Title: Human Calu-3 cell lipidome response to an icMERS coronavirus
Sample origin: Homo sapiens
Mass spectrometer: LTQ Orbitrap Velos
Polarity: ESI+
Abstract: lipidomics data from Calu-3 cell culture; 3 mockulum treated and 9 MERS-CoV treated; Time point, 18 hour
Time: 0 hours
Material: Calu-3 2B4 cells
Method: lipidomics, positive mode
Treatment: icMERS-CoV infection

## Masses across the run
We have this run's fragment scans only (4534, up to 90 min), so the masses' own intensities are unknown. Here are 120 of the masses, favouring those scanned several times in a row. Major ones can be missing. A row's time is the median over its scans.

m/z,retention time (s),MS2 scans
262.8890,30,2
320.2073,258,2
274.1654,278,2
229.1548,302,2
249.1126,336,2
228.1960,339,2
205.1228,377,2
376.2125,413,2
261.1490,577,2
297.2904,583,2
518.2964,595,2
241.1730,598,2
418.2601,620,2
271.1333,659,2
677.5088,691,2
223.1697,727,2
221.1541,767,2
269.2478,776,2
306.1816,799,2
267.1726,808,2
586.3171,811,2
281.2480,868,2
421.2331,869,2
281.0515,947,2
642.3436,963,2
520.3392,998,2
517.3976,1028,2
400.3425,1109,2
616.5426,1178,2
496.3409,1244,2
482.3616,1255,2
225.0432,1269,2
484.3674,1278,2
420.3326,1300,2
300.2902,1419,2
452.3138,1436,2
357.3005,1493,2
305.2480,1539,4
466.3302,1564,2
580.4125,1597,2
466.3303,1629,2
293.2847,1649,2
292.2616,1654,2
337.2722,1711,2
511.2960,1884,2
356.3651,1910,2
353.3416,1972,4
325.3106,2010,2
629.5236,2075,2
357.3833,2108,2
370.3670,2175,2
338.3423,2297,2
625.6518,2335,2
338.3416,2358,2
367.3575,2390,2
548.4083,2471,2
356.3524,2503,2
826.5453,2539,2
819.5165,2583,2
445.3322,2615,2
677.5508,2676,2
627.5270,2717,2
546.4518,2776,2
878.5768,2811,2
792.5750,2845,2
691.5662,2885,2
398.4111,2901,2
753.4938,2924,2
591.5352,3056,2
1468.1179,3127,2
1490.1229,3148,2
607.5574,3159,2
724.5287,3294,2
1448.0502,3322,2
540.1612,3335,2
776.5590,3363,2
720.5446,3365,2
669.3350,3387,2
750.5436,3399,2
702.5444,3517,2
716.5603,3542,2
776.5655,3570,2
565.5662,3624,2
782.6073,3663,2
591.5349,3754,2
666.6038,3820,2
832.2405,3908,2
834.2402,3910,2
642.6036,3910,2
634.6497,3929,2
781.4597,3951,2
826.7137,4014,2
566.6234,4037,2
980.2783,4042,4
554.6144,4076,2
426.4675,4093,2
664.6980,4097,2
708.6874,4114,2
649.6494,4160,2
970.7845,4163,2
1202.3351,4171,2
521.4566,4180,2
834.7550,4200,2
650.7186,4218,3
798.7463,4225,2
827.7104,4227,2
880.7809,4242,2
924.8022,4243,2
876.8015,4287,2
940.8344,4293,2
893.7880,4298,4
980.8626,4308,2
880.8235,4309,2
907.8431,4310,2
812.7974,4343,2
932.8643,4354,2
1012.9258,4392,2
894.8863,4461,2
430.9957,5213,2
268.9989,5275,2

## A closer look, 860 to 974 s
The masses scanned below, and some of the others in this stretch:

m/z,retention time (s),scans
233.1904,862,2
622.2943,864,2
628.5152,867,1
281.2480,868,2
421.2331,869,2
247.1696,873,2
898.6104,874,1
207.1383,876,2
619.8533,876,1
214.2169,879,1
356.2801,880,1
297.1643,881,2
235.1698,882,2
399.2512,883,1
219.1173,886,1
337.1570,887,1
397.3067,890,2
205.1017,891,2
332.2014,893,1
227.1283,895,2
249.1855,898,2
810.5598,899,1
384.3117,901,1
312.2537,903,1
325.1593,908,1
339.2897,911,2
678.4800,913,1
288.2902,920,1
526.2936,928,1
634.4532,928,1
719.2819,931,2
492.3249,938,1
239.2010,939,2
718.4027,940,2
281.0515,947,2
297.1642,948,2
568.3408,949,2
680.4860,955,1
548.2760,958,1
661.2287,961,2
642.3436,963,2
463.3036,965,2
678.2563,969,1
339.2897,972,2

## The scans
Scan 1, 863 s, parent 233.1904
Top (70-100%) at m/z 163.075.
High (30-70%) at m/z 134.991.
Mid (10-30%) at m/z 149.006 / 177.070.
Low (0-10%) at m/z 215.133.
The ion is C16H25O+. This scan alone may not settle the call. Much of the strong signal is not assigned to this ion.

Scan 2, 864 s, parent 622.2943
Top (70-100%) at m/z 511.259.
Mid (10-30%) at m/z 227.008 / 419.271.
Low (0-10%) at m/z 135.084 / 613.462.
The ion is C36H45ClNO6+. This scan alone may not settle the call.

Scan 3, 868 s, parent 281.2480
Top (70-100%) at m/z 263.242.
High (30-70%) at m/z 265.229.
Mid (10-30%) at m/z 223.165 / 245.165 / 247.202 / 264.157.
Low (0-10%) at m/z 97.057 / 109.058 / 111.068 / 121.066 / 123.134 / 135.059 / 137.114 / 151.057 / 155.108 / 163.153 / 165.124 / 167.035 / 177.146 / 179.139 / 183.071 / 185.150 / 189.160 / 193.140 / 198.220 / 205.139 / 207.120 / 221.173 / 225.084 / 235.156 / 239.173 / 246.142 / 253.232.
Best ion formula, uncertain: C18H33O2+. Much of the strong signal is not assigned to this ion.

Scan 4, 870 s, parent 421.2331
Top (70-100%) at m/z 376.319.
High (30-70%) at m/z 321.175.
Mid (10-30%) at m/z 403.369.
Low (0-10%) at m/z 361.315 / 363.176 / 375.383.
The ion is C18H39NaO7P+. This scan alone may not settle the call. Much of the strong signal is not assigned to this ion.

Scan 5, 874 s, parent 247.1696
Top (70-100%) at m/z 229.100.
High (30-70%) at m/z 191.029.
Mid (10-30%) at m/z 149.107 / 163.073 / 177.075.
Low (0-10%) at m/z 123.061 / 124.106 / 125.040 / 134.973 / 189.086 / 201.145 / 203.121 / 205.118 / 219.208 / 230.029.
The ion is C16H23O2+. This scan alone may not settle the call. Much of the strong signal is not assigned to this ion.

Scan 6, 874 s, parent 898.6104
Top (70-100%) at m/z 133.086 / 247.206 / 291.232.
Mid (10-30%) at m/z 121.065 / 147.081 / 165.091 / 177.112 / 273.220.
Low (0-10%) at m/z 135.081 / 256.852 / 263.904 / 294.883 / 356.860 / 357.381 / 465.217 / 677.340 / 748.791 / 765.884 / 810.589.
Tentatively CCCCCCCCCc1ccc(OCCOCCOCCOCCOCCOCCOCCOCCOCCOCCOCCOCCOCCOCCOCCO)cc1 or a related isomer (C45H84O16, [M+NH4]+).
Peak formulas, by exact mass:
  121.065 = C8H9O+
  133.086 = C6H13O3+
  135.081 = C9H11O+
  147.081 = C10H11O+
  165.091 = C10H13O2+
  177.112 = C8H17O4+
  247.206 = C17H27O+
  291.232 = C19H31O2+
  465.217 = C17H37O14+
Structure candidates for C45H84O16 [M+NH4]+, most likely first:
  0.25 CCCCCCCCCc1ccc(OCCOCCOCCOCCOCCOCCOCCOCCOCCOCCOCCOCCOCCOCCOCCO)cc1
  0.04 CCCCCC(C)(CC)c1ccc(OCCOCCOCCOCCOCCOCCOCCOCCOCCOCCOCCOCCOCCOCCOCCO)cc1
  0.71 not listed

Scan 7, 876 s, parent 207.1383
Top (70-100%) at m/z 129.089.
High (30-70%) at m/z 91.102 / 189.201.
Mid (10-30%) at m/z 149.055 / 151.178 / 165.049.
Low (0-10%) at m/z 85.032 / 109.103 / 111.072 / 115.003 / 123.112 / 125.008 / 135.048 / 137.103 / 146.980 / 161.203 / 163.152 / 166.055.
The ion is C13H19O2+. This scan alone may not settle the call. Much of the strong signal is not assigned to this ion.

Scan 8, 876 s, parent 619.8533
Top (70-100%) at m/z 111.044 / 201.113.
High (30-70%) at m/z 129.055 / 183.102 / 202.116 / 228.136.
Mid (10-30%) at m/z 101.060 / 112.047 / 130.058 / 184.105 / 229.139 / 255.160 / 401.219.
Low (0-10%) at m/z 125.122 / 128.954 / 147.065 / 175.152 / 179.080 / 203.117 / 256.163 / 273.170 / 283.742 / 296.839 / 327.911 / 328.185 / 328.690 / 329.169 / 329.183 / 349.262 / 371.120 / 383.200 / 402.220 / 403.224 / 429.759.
Low-mass fragments fit 129.055 C6H9O3+, 111.044 C6H7O2+.

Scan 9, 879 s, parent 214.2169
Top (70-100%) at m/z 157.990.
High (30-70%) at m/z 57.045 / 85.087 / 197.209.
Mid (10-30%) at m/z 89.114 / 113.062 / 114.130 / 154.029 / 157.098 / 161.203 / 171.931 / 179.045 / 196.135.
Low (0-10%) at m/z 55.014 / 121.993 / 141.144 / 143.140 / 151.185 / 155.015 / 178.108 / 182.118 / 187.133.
Unassigned.

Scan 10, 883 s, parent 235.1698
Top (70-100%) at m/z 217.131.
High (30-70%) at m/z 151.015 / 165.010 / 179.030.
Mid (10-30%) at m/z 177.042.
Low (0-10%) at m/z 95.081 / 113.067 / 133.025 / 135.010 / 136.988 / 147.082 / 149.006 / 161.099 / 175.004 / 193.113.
The ion is C15H23O2+. This scan alone may not settle the call. Much of the strong signal is not assigned to this ion.

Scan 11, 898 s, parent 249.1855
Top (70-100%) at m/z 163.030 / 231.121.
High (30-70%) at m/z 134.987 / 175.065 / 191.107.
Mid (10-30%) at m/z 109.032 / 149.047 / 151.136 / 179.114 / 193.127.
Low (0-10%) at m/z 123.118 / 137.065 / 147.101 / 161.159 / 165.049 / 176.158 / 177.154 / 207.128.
The ion is C16H25O2+. This scan alone may not settle the call. Much of the strong signal is not assigned to this ion.

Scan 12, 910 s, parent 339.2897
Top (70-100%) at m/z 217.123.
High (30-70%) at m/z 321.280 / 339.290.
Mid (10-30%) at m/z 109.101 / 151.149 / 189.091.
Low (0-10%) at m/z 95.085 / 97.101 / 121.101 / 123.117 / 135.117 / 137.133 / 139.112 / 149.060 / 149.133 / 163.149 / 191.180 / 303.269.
The ion is C21H39O3+.

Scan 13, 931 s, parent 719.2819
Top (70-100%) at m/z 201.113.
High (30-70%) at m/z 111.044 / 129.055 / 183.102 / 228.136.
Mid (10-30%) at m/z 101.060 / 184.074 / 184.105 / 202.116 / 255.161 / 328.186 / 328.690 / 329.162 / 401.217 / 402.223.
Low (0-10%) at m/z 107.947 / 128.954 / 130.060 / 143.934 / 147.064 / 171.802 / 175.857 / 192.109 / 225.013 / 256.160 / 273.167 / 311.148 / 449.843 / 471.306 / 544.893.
Low-mass fragments fit 129.055 C6H9O3+, 111.044 C6H7O2+, 101.060 C5H9O2+.

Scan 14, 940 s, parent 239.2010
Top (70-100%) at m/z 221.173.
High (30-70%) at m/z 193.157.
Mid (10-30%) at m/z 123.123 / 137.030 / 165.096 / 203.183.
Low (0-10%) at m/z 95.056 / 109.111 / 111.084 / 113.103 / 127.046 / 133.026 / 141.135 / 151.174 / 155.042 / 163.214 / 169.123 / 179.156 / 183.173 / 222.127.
The ion is C15H27O2+. This scan alone may not settle the call. Much of the strong signal is not assigned to this ion.

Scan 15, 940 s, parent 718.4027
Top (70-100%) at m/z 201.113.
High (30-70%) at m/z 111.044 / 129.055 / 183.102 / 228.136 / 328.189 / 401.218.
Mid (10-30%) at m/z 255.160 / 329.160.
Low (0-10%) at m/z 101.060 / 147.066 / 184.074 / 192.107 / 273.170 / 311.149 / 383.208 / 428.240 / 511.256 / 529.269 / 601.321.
Best ion formula, uncertain: C35H60NO14+.
Peak formulas, by exact mass:
  101.060 = C5H9O2+
  111.044 = C6H7O2+
  129.055 = C6H9O3+
  147.066 = C6H11O4+
  183.102 = C10H15O3+
  201.113 = C10H17O4+
  255.160 = C14H23O4+
  273.170 = C14H25O5+
  311.149 = C16H23O6+
  328.189 = C17H28O6+•
  329.160 = C16H25O7+
  383.208 = C20H31O7+
  401.218 = C20H33O8+
  601.321 = C30H49O12+

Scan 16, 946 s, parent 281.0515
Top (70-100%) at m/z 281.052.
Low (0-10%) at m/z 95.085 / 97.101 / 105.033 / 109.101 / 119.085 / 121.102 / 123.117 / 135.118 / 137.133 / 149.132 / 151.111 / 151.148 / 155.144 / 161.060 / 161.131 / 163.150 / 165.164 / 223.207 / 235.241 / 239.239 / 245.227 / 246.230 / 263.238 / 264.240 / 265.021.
Unknown.

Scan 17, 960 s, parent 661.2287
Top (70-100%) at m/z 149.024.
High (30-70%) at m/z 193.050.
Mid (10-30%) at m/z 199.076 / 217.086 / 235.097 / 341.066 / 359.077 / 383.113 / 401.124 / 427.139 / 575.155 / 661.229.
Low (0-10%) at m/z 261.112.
Best ion formula, uncertain: C36H37O12+.
Peak formulas, by exact mass:
  149.024 = C8H5O3+
  193.050 = C10H9O4+
  199.076 = C13H11O2+
  217.086 = C13H13O3+
  235.097 = C13H15O4+
  261.112 = C15H17O4+
  341.066 = C18H13O7+
  359.077 = C18H15O8+
  383.113 = C21H19O7+
  401.124 = C21H21O8+
  427.139 = C23H23O8+
  575.155 = C31H27O11+ loss of C5H10O
  661.229 = precursor
Structure candidates for C36H36O12 [M+H]+, most likely first:
  0.15 CC1(C)COC(=O)c2ccccc2C(=O)OCCOC(=O)c2ccccc2C(=O)OCC(C)(C)COC(=O)c2ccccc2C(=O)OC1 (in silico)
  0.85 not listed

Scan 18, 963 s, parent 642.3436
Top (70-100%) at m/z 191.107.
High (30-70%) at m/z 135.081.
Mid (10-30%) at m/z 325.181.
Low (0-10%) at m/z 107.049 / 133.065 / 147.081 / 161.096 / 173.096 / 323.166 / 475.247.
Tentatively CC(C)(c1ccc(OCC(O)COc2ccc(C(C)(C)c3ccc(OCC4CO4)cc3)cc2)cc1)c1ccc(OCC2CO2)cc1 (C39H44O7, [M+NH4]+). Class: Benzene and substituted derivatives.
Peak formulas, by exact mass:
  107.049 = C7H7O+
  133.065 = C9H9O+
  135.081 = C9H11O+
  147.081 = C10H11O+
  161.096 = C11H13O+
  173.096 = C12H13O+
  191.107 = C12H15O2+
  325.181 = C21H25O3+
  475.247 = C30H35O5+
Structure candidates for C39H44O7 [M+NH4]+, most likely first:
  0.69 CC(C)(c1ccc(OCC(O)COc2ccc(C(C)(C)c3ccc(OCC4CO4)cc3)cc2)cc1)c1ccc(OCC2CO2)cc1
  0.31 not listed

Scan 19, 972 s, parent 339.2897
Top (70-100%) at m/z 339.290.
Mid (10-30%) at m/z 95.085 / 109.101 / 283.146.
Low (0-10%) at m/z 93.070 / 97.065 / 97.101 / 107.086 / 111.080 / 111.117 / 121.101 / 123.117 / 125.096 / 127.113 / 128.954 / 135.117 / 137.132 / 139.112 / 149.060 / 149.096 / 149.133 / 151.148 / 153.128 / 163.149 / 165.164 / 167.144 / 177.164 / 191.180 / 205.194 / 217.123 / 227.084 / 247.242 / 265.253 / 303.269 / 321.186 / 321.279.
The ion is C21H39O3+.
Peak formulas, by exact mass:
  93.070 = C7H9+
  95.085 = C7H11+
  97.065 = C6H9O+
  97.101 = C7H13+
  107.086 = C8H11+
  109.101 = C8H13+
  111.080 = C7H11O+
  111.117 = C8H15+
  121.101 = C9H13+
  123.117 = C9H15+
  125.096 = C8H13O+
  127.113 = C8H15O+
  135.117 = C10H15+
  137.132 = C10H17+
  139.112 = C9H15O+
  149.096 = C10H13O+
  149.133 = C11H17+
  151.148 = C11H19+
  153.128 = C10H17O+
  163.149 = C12H19+
  165.164 = C12H21+
  167.144 = C11H19O+
  177.164 = C13H21+
  191.180 = C14H23+
  247.242 = C18H31+ loss of C3H8O3
  265.253 = C18H33O+ loss of C3H6O2
  303.269 = C21H35O+ loss of 2 H2O
  321.279 = C21H37O2+ loss of H2O
  339.290 = precursor

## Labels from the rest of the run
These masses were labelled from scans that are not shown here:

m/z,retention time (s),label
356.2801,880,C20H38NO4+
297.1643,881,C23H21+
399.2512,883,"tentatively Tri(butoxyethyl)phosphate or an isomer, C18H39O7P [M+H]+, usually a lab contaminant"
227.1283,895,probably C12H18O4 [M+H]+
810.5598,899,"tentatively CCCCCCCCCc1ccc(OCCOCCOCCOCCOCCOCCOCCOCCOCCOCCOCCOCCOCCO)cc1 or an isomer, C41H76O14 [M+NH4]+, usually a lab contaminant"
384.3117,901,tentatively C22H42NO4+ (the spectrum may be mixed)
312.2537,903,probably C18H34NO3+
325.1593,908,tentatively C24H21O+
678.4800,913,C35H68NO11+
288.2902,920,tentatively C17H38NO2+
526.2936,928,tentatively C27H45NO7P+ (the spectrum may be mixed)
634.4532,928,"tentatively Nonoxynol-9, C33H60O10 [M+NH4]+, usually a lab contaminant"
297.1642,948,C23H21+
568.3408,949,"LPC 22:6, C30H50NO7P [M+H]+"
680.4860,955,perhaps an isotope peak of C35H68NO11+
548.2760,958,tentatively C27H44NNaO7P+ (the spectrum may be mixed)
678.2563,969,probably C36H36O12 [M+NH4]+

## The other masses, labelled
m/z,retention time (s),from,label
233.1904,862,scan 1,probably C16H25O+ (the spectrum may be mixed)
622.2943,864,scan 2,probably C36H45ClNO6+
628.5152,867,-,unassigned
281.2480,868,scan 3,tentatively C18H33O2+ (the spectrum may be mixed)
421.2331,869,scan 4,probably C18H39NaO7P+ (the spectrum may be mixed)
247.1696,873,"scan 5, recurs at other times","probably C16H23O2+ (the spectrum may be mixed) (perhaps background, or a peak's tail)"
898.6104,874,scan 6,"tentatively CCCCCCCCCc1ccc(OCCOCCOCCOCCOCCOCCOCCOCCOCCOCCOCCOCCOCCOCCOCCO)cc1 or an isomer, C45H84O16 [M+NH4]+, usually a lab contaminant"
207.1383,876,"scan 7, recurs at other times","probably C13H19O2+ (the spectrum may be mixed) (perhaps background, or a peak's tail)"
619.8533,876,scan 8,unassigned
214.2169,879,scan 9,unassigned
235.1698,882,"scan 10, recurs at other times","probably C15H23O2+ (the spectrum may be mixed) (perhaps background, or a peak's tail)"
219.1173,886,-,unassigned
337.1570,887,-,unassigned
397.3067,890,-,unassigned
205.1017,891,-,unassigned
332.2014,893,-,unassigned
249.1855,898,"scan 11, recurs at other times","probably C16H25O2+ (the spectrum may be mixed) (perhaps background, or a peak's tail)"
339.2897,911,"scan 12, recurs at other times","probably C21H39O3+ (perhaps background, or a peak's tail)"
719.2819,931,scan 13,unassigned
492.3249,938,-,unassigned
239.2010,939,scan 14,probably C15H27O2+ (the spectrum may be mixed)
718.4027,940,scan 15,tentatively C35H60NO14+
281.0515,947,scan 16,unassigned
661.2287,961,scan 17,tentatively C36H37O12+
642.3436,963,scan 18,"tentatively CC(C)(c1ccc(OCC(O)COc2ccc(C(C)(C)c3ccc(OCC4CO4)cc3)cc2)cc1)c1ccc(OCC2CO2)cc1, C39H44O7 [M+NH4]+, usually a lab contaminant"
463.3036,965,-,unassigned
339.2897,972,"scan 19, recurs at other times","C21H39O3+ (perhaps background, or a peak's tail)"